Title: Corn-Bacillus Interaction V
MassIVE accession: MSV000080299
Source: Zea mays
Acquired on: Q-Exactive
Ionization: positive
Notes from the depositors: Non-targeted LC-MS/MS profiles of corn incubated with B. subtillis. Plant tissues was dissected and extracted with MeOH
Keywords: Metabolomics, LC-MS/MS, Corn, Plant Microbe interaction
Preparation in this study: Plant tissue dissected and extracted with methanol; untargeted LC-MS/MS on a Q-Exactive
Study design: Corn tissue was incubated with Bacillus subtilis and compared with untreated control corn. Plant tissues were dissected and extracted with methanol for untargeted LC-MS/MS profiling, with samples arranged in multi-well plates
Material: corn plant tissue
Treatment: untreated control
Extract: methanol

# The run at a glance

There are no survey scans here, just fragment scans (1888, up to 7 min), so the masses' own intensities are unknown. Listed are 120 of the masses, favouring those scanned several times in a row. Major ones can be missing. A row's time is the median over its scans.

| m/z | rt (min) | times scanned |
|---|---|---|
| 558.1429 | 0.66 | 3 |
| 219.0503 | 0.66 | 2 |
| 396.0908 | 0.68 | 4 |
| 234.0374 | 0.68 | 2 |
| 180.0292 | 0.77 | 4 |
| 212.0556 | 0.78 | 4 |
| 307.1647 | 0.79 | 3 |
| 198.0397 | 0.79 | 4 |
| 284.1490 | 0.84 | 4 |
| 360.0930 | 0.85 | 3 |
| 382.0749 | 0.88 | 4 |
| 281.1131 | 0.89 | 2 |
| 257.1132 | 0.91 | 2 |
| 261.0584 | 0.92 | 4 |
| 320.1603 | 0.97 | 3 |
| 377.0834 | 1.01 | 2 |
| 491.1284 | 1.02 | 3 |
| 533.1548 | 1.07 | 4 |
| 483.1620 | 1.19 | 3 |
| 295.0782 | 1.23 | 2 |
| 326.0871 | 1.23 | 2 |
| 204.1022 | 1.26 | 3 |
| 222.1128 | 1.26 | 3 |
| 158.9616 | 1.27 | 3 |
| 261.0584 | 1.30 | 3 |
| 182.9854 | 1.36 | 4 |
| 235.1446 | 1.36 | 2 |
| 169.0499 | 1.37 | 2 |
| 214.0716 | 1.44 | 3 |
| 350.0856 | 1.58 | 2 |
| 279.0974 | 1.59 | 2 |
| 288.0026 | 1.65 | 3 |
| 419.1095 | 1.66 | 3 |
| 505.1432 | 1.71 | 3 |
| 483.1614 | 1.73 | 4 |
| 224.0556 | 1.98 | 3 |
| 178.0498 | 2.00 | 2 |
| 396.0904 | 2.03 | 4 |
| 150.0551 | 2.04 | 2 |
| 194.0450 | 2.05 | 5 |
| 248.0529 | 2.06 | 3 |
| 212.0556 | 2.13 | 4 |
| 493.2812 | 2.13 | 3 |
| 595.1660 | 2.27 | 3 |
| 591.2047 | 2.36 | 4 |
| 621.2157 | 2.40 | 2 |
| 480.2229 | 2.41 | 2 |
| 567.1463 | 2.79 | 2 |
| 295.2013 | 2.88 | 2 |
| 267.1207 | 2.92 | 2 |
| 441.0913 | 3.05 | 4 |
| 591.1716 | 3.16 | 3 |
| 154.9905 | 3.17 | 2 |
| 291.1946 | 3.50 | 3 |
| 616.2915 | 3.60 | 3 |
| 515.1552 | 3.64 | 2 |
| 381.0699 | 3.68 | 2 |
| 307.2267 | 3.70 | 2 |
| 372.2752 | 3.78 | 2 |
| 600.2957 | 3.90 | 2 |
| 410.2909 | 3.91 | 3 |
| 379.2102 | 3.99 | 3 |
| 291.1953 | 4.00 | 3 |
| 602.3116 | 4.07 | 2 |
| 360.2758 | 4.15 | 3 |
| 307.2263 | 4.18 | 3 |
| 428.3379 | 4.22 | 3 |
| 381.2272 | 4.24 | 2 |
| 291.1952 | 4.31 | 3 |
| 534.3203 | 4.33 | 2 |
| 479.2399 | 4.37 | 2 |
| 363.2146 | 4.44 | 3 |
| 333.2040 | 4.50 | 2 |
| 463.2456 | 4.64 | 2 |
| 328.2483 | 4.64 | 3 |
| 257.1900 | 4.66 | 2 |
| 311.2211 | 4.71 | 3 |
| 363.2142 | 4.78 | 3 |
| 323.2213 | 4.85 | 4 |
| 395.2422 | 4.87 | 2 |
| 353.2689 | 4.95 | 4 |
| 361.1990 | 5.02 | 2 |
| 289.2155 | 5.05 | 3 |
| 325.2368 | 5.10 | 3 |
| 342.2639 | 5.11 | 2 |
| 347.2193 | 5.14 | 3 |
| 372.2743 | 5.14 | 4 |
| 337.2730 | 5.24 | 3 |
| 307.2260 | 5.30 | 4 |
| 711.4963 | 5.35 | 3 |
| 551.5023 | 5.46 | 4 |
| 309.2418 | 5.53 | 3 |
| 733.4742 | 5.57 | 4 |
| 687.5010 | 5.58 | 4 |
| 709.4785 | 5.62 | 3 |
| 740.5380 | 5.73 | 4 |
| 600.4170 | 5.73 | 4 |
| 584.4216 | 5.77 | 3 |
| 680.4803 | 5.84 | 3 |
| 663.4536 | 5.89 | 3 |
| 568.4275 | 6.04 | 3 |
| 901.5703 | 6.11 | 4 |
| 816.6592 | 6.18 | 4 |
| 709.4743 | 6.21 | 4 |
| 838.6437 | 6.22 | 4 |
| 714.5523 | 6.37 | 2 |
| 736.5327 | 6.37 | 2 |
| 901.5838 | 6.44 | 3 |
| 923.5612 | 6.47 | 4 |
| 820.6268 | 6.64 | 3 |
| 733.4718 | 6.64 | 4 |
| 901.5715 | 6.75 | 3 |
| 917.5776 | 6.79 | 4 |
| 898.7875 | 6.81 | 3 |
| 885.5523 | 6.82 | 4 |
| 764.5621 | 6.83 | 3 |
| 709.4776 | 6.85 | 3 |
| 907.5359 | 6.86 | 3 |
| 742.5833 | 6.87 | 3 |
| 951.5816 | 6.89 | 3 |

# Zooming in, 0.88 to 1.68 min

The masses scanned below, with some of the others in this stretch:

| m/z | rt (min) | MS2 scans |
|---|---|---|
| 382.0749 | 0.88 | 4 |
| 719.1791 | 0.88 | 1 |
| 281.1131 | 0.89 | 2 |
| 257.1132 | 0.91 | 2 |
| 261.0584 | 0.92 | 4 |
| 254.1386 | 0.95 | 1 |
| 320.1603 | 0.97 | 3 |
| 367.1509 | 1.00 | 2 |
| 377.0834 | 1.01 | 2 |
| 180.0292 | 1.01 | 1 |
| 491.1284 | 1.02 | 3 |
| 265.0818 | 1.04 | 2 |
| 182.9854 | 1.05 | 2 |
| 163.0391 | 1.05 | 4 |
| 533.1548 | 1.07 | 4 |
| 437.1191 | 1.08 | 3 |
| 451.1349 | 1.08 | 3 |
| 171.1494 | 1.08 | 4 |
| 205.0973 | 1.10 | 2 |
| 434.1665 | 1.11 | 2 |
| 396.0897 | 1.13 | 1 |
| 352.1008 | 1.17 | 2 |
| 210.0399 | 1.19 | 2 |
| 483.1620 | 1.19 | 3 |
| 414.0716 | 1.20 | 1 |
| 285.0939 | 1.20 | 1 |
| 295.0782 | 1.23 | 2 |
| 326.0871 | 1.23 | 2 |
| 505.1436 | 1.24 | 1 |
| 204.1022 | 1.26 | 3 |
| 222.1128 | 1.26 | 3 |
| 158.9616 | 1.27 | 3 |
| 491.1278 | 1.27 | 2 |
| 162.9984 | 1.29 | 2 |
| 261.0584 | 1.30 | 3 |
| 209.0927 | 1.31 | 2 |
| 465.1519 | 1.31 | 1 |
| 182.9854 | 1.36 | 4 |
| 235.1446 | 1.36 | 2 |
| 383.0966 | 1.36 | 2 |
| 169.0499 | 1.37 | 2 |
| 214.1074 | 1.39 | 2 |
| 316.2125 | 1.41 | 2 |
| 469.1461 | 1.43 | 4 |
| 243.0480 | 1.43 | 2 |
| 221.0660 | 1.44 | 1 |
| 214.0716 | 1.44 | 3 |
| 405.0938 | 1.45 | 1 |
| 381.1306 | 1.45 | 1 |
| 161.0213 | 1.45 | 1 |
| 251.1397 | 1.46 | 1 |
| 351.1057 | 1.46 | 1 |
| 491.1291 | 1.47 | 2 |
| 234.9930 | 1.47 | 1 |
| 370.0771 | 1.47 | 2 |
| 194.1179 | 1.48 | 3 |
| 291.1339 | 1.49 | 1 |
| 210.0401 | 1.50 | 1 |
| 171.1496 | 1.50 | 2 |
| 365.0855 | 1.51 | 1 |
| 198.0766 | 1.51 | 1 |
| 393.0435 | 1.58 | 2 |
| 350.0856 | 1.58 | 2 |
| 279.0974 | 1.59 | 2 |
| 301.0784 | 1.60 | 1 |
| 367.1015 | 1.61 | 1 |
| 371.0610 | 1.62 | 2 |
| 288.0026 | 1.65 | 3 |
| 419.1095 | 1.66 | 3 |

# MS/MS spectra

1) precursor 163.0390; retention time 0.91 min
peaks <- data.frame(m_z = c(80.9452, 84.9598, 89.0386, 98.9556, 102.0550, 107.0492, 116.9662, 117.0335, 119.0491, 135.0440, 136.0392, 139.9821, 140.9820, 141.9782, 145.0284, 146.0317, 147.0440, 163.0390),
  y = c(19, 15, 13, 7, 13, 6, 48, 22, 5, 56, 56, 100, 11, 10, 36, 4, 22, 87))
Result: Ion formula probably C9H7O3+. Some main peaks are unassigned, so the spectrum may be mixed.

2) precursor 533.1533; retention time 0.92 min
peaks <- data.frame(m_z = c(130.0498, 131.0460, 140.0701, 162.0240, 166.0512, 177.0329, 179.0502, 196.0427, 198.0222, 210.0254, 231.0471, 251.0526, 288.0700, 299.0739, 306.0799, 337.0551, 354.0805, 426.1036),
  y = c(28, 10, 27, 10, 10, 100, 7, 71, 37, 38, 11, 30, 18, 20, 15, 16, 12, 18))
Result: Ion C20H29N4O11S+, likely [M+H]+ of C20H28N4O11S; structure open. Likely class: Carboxylic acids and derivatives.
Peaks:
  210.0254 C5H8NO8+
  198.0222 C8H8NO3S+
  196.0427 C9H10NO2S+
  179.0502 C13H7O+
  162.0240 C8H6N2S+•
  140.0701 C7H10NO2+
  131.0460 C4H7N2O3+
  130.0498 C5H8NO3+

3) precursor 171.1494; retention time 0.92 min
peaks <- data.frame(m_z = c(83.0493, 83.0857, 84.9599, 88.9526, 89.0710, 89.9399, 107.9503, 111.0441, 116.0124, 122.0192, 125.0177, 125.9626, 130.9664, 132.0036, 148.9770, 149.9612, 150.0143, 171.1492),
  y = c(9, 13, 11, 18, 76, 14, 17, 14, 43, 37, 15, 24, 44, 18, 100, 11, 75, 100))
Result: Ion formula probably C9H19N2O+. This scan alone may not settle the call. Some main peaks are unassigned, so the spectrum may be mixed.

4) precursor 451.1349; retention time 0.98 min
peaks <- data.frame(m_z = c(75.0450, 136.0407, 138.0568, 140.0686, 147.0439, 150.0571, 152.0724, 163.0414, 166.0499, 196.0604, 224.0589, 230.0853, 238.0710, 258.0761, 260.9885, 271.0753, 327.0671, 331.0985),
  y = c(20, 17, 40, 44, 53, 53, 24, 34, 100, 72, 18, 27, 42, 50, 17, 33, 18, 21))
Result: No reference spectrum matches. Formula: undetermined. Fragments with one fitting formula: 75.0450 C3H7O2+.

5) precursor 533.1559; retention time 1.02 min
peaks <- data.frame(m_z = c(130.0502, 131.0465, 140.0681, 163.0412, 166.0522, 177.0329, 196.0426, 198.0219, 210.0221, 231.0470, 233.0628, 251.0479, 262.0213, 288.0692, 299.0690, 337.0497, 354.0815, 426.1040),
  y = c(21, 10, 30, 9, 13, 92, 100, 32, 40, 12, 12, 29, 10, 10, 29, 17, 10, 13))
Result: Ion C20H29N4O11S+, likely [M+H]+ of C20H28N4O11S; structure open. Likely class: Carboxylic acids and derivatives.
Peaks:
  299.0690 C12H15N2O5S+
  210.0221 C9H8NO3S+
  198.0219 C8H8NO3S+
  196.0426 C9H10NO2S+
  140.0681 C5H8N4O+•
  130.0502 C5H8NO3+

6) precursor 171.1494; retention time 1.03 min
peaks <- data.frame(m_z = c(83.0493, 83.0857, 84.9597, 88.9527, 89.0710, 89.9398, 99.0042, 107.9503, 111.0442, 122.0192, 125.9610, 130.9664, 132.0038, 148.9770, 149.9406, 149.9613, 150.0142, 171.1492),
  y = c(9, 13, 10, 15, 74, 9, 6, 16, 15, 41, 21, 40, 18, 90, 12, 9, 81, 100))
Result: Ion formula probably C9H19N2O+. This scan alone may not settle the call. Some main peaks are unassigned, so the spectrum may be mixed.

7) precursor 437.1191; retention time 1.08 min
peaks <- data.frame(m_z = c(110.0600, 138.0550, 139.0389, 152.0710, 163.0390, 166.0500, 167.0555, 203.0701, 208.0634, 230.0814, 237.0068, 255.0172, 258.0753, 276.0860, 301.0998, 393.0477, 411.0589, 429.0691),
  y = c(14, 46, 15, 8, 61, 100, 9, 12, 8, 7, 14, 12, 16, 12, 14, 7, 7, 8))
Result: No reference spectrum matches. Formula candidates: C19H21N2O10+, score 0.24.

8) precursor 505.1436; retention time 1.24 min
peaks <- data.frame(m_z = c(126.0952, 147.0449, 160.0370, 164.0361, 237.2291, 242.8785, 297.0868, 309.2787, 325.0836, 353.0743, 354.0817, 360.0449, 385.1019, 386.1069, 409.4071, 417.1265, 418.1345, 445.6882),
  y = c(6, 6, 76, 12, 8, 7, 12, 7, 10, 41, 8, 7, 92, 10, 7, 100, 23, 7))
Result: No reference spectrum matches. Formula: undetermined.

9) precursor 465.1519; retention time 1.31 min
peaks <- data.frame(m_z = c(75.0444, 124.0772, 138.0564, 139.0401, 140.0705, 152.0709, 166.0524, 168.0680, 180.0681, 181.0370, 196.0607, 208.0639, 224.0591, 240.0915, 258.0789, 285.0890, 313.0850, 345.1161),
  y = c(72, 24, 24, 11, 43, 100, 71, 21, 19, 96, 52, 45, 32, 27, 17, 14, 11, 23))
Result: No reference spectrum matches. Formula: undetermined. Precursor loses C6H12O6 to 285.0890. Fragments with one fitting formula: 75.0444 C3H7O2+.

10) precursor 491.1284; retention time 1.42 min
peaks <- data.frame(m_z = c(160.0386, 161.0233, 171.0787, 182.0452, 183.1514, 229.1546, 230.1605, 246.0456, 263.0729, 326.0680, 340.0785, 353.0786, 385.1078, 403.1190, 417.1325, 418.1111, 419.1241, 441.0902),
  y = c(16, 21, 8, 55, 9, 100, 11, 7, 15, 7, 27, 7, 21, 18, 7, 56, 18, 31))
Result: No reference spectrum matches. Formula: undetermined.

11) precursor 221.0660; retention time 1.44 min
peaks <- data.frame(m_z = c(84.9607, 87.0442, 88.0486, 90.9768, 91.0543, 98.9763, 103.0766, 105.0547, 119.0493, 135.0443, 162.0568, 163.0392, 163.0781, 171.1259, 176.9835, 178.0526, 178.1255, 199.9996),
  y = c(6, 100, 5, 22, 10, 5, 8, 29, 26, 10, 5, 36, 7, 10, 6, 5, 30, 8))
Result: Ion formula probably C8H13O7+. This ion alone may not settle the call.

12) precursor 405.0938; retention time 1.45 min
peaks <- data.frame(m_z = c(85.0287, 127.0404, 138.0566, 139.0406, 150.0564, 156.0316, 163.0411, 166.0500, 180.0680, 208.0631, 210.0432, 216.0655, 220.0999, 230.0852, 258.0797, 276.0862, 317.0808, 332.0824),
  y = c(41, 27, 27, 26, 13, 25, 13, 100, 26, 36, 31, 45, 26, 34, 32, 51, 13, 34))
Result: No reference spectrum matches. Formula: undetermined. Fragments with one fitting formula: 85.0287 C4H5O2+.

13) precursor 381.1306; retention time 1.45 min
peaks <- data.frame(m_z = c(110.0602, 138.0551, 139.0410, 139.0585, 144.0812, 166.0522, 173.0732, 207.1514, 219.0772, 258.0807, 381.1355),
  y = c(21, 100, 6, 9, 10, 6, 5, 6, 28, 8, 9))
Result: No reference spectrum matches. Formula candidates: C18H25N2O3S2+, score 0.14. Precursor loses C6H10O5 to 219.0772. Fragments with one fitting formula: 144.0812 C10H10N+.

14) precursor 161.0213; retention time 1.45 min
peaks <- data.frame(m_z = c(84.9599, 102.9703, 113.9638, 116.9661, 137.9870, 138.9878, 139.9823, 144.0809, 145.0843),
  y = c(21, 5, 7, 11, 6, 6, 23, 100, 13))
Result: Reads as inorganic or metal-containing ion.

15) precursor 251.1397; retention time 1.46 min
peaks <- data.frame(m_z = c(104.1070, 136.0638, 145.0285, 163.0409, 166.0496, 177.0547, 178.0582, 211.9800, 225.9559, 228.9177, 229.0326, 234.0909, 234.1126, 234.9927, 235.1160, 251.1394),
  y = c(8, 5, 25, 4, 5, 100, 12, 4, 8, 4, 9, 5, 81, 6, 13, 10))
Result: [M+H]+ of C13H18N2O3; best candidate, uncertain: COc1cc(C=CC(=O)NCCCN)ccc1O. Likely class: Cinnamic acids and derivatives.
Ranked candidates for C13H18N2O3 [M+H]+:
  COc1cc(C=CC(=O)NCCCN)ccc1O 52%
  COc1ccc(C=CC(=O)NCCCN)cc1O (in silico) 5%
  none of these 43%
Peaks:
  251.1394 C13H19N2O3+ precursor
  234.1126 C13H16NO3+ (NH3 lost)
  177.0547 C10H9O3+ (C3H10N2 lost)
  166.0496 C8H8NO3+ (C5H11N lost)
  104.1070 C5H14NO+

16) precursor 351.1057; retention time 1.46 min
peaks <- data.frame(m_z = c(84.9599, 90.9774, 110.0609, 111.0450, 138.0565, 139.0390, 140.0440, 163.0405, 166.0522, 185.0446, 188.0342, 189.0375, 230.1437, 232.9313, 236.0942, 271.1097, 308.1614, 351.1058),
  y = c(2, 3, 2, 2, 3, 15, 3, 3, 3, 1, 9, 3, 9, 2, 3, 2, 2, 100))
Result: Ion formula C15H20NaO8+; adduct and structure open. This ion alone may not settle the call.

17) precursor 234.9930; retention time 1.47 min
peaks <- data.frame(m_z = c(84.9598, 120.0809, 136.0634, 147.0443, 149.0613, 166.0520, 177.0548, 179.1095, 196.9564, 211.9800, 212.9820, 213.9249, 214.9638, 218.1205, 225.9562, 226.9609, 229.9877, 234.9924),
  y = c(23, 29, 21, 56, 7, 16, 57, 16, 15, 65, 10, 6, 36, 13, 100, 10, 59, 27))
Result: Reads as inorganic or metal-containing ion.

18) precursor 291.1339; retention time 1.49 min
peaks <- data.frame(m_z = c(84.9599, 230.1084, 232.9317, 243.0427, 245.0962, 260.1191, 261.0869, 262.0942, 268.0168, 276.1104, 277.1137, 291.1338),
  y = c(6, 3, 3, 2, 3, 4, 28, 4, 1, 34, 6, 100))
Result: Ion formula probably C15H19N2O4+. This ion alone may not settle the call.
Peaks:
  291.1338 C15H19N2O4+ precursor
  276.1104 C14H16N2O4+•
  262.0942 C13H14N2O4+•
  261.0869 C13H13N2O4+ (C2H6 lost)

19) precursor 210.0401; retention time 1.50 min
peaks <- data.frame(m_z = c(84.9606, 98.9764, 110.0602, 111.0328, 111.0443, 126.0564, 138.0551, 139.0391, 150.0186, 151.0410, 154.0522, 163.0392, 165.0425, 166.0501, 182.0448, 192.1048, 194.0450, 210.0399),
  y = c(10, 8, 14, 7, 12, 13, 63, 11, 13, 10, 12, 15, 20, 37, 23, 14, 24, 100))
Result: Ion formula C9H8NO5+; adduct and structure open. This scan alone may not settle the call.
Peaks:
  210.0399 C9H8NO5+ precursor
  182.0448 C8H8NO4+ (CO lost)
  166.0501 C8H8NO3+ (CO2 lost)
  165.0425 C8H7NO3+•
  150.0186 C7H4NO3+ (C2H4O2 lost)
  139.0391 C7H7O3+ (C2HNO2 lost)
  138.0551 C7H8NO2+ (C2O3 lost)
  111.0443 C6H7O2+ (C3HNO3 lost)
  110.0602 C6H8NO+ (C3O4 lost)

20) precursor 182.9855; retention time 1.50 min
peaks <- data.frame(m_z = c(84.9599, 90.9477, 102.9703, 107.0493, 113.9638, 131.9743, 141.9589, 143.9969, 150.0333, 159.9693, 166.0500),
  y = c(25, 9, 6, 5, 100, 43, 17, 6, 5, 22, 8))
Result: Reads as inorganic or metal-containing ion.

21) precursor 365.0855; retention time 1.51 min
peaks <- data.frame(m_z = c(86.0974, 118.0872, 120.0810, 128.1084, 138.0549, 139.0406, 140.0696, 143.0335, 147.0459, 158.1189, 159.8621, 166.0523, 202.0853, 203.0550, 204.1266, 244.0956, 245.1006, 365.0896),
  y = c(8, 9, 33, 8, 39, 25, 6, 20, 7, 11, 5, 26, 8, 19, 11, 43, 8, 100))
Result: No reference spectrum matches. Formula: undetermined. Fragments with one fitting formula: 120.0810 C8H10N+, 118.0872 C5H12NO2+, 86.0974 C5H12N+.

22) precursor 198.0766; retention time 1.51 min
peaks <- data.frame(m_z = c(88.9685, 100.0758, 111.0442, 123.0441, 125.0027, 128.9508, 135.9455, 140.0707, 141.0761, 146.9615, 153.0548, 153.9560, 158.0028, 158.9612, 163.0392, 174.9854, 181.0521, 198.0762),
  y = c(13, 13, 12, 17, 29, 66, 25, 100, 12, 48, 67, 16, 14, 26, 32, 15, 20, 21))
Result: Ion C9H12NO4+, likely [M+H]+ of C9H11NO4; structure open. Some main peaks are unassigned, so the spectrum may be mixed.

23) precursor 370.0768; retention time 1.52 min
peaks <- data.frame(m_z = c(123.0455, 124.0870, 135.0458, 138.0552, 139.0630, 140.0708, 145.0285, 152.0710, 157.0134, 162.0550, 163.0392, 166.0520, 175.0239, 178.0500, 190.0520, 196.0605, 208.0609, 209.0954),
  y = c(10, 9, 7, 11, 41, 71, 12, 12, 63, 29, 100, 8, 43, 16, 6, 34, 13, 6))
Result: Ion C15H16NO10+, likely [M+H]+ of C15H15NO10; structure open.
Peaks:
  208.0609 C10H10NO4+
  196.0605 C9H10NO4+
  178.0500 C9H8NO3+
  175.0239 C6H7O6+
  163.0392 C9H7O3+
  162.0550 C9H8NO2+
  157.0134 C6H5O5+
  152.0710 C8H10NO2+
  145.0285 C9H5O2+
  140.0708 C7H10NO2+
  139.0630 C7H9NO2+•
  138.0552 C7H8NO2+

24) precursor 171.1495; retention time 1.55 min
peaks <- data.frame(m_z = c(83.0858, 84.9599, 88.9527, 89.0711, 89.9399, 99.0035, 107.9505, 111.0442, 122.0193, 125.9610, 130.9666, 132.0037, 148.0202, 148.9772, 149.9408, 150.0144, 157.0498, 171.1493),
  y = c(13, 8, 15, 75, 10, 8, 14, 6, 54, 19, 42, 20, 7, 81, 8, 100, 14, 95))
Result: Ion formula probably C9H19N2O+. Possibly formed in the source. Some main peaks are unassigned, so the spectrum may be mixed.

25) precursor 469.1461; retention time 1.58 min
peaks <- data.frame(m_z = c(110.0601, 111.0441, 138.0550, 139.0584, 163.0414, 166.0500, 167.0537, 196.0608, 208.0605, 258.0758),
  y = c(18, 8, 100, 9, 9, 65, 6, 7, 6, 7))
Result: Reads as metal adduct ion.

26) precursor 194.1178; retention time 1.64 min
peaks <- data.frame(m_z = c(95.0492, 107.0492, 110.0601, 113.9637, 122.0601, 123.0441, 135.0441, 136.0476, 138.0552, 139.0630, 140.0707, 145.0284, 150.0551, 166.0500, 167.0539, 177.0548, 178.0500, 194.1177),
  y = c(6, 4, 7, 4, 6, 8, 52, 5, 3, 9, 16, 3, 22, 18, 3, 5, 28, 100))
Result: Ion C11H16NO2+, likely [M+H]+ of C11H15NO2; structure open.
Peaks:
  194.1177 C11H16NO2+ precursor
  150.0551 C8H8NO2+ (C3H8 lost)
  140.0707 C7H10NO2+ (C4H6 lost)
  139.0630 C7H9NO2+•
  138.0552 C7H8NO2+ (C4H8 lost)
  135.0441 C8H7O2+ (C3H9N lost)
  123.0441 C7H7O2+ (C4H9N lost)
  122.0601 C7H8NO+ (C4H8O lost)
  110.0601 C6H8NO+ (C5H8O lost)
  107.0492 C7H7O+ (C4H9NO lost)
  95.0492 C6H7O+ (C5H9NO lost)

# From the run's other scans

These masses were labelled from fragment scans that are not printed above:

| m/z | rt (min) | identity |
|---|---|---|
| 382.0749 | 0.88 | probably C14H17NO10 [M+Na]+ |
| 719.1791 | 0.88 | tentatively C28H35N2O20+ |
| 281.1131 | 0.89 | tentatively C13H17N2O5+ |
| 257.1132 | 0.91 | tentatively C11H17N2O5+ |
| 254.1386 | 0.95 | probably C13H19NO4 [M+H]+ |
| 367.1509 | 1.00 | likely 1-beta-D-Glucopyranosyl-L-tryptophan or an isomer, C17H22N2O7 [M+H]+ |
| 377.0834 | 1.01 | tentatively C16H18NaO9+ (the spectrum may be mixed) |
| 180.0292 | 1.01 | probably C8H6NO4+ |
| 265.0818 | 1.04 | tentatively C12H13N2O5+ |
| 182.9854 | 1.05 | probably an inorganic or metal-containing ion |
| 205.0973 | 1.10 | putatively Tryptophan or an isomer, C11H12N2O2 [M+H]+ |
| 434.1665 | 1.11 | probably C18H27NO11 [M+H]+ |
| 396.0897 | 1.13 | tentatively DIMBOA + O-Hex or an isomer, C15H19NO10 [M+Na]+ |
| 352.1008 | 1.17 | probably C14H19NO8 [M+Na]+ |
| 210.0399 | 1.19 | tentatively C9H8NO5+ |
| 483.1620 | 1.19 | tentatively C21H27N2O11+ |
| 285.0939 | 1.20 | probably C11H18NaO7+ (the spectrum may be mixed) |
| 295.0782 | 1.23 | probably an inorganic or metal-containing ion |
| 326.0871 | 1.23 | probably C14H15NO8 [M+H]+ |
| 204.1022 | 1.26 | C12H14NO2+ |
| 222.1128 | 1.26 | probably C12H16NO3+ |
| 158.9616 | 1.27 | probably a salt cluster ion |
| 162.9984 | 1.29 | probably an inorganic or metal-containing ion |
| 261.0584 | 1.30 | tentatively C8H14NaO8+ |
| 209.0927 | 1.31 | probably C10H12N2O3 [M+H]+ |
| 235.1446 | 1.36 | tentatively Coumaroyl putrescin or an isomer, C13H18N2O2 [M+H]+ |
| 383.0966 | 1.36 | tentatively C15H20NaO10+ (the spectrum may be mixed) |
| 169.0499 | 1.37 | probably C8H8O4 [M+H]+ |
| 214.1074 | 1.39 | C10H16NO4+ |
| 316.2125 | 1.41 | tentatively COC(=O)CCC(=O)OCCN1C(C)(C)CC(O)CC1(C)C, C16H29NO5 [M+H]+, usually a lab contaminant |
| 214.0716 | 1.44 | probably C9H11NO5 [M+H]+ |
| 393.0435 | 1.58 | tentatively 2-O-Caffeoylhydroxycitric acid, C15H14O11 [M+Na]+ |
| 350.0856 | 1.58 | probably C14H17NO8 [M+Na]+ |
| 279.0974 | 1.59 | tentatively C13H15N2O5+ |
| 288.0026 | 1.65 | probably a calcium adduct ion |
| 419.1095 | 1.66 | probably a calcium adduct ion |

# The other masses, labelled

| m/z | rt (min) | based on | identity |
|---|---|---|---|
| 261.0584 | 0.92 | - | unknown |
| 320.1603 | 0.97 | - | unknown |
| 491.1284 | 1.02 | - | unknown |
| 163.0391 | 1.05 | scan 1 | tentatively C9H7O3+ (the spectrum may be mixed) |
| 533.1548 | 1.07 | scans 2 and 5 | probably C20H28N4O11S [M+H]+ |
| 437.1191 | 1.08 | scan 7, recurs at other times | unknown (perhaps background, or a peak's tail) |
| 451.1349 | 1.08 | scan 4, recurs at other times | unknown (perhaps background, or a peak's tail) |
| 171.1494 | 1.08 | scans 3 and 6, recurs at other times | tentatively C9H19N2O+ (the spectrum may be mixed) (perhaps background, or a peak's tail) |
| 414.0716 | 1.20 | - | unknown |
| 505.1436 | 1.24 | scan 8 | unknown |
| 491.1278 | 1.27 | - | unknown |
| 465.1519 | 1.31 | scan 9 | unknown |
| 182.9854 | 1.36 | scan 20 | probably an inorganic or metal-containing ion |
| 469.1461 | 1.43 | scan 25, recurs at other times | probably a metal adduct ion (perhaps background, or a peak's tail) |
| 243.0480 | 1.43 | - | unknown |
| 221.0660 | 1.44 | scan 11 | tentatively C8H13O7+ |
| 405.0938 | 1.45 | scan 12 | unknown |
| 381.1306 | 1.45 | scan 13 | unknown |
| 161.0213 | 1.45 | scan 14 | probably an inorganic or metal-containing ion |
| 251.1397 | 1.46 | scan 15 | tentatively COc1cc(C=CC(=O)NCCCN)ccc1O, C13H18N2O3 [M+H]+ |
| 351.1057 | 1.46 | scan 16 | probably C15H20NaO8+ |
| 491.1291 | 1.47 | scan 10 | unknown |
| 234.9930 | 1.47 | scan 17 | probably an inorganic or metal-containing ion |
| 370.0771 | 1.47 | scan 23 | probably C15H15NO10 [M+H]+ |
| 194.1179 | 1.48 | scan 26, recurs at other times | probably C11H15NO2 [M+H]+ (perhaps background, or a peak's tail) |
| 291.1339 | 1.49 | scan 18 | tentatively C15H19N2O4+ |
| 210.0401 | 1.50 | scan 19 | probably C9H8NO5+ |
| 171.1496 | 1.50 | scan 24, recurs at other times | tentatively C9H19N2O+ (the spectrum may be mixed) (perhaps background, or a peak's tail) |
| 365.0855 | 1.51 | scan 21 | unknown |
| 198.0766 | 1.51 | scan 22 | probably C9H11NO4 [M+H]+ (the spectrum may be mixed) |
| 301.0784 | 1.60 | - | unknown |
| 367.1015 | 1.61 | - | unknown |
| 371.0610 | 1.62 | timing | probably [M+H]+ of the molecule that gives 393.0435 (tentatively 2-O-Caffeoylhydroxycitric acid) |

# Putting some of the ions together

- At 1.58 min, 2 masses probably come from one molecule, tentatively 2-O-Caffeoylhydroxycitric acid (C15H14O11): 393.0435 [M+Na]+ and 371.0610 [M+H]+.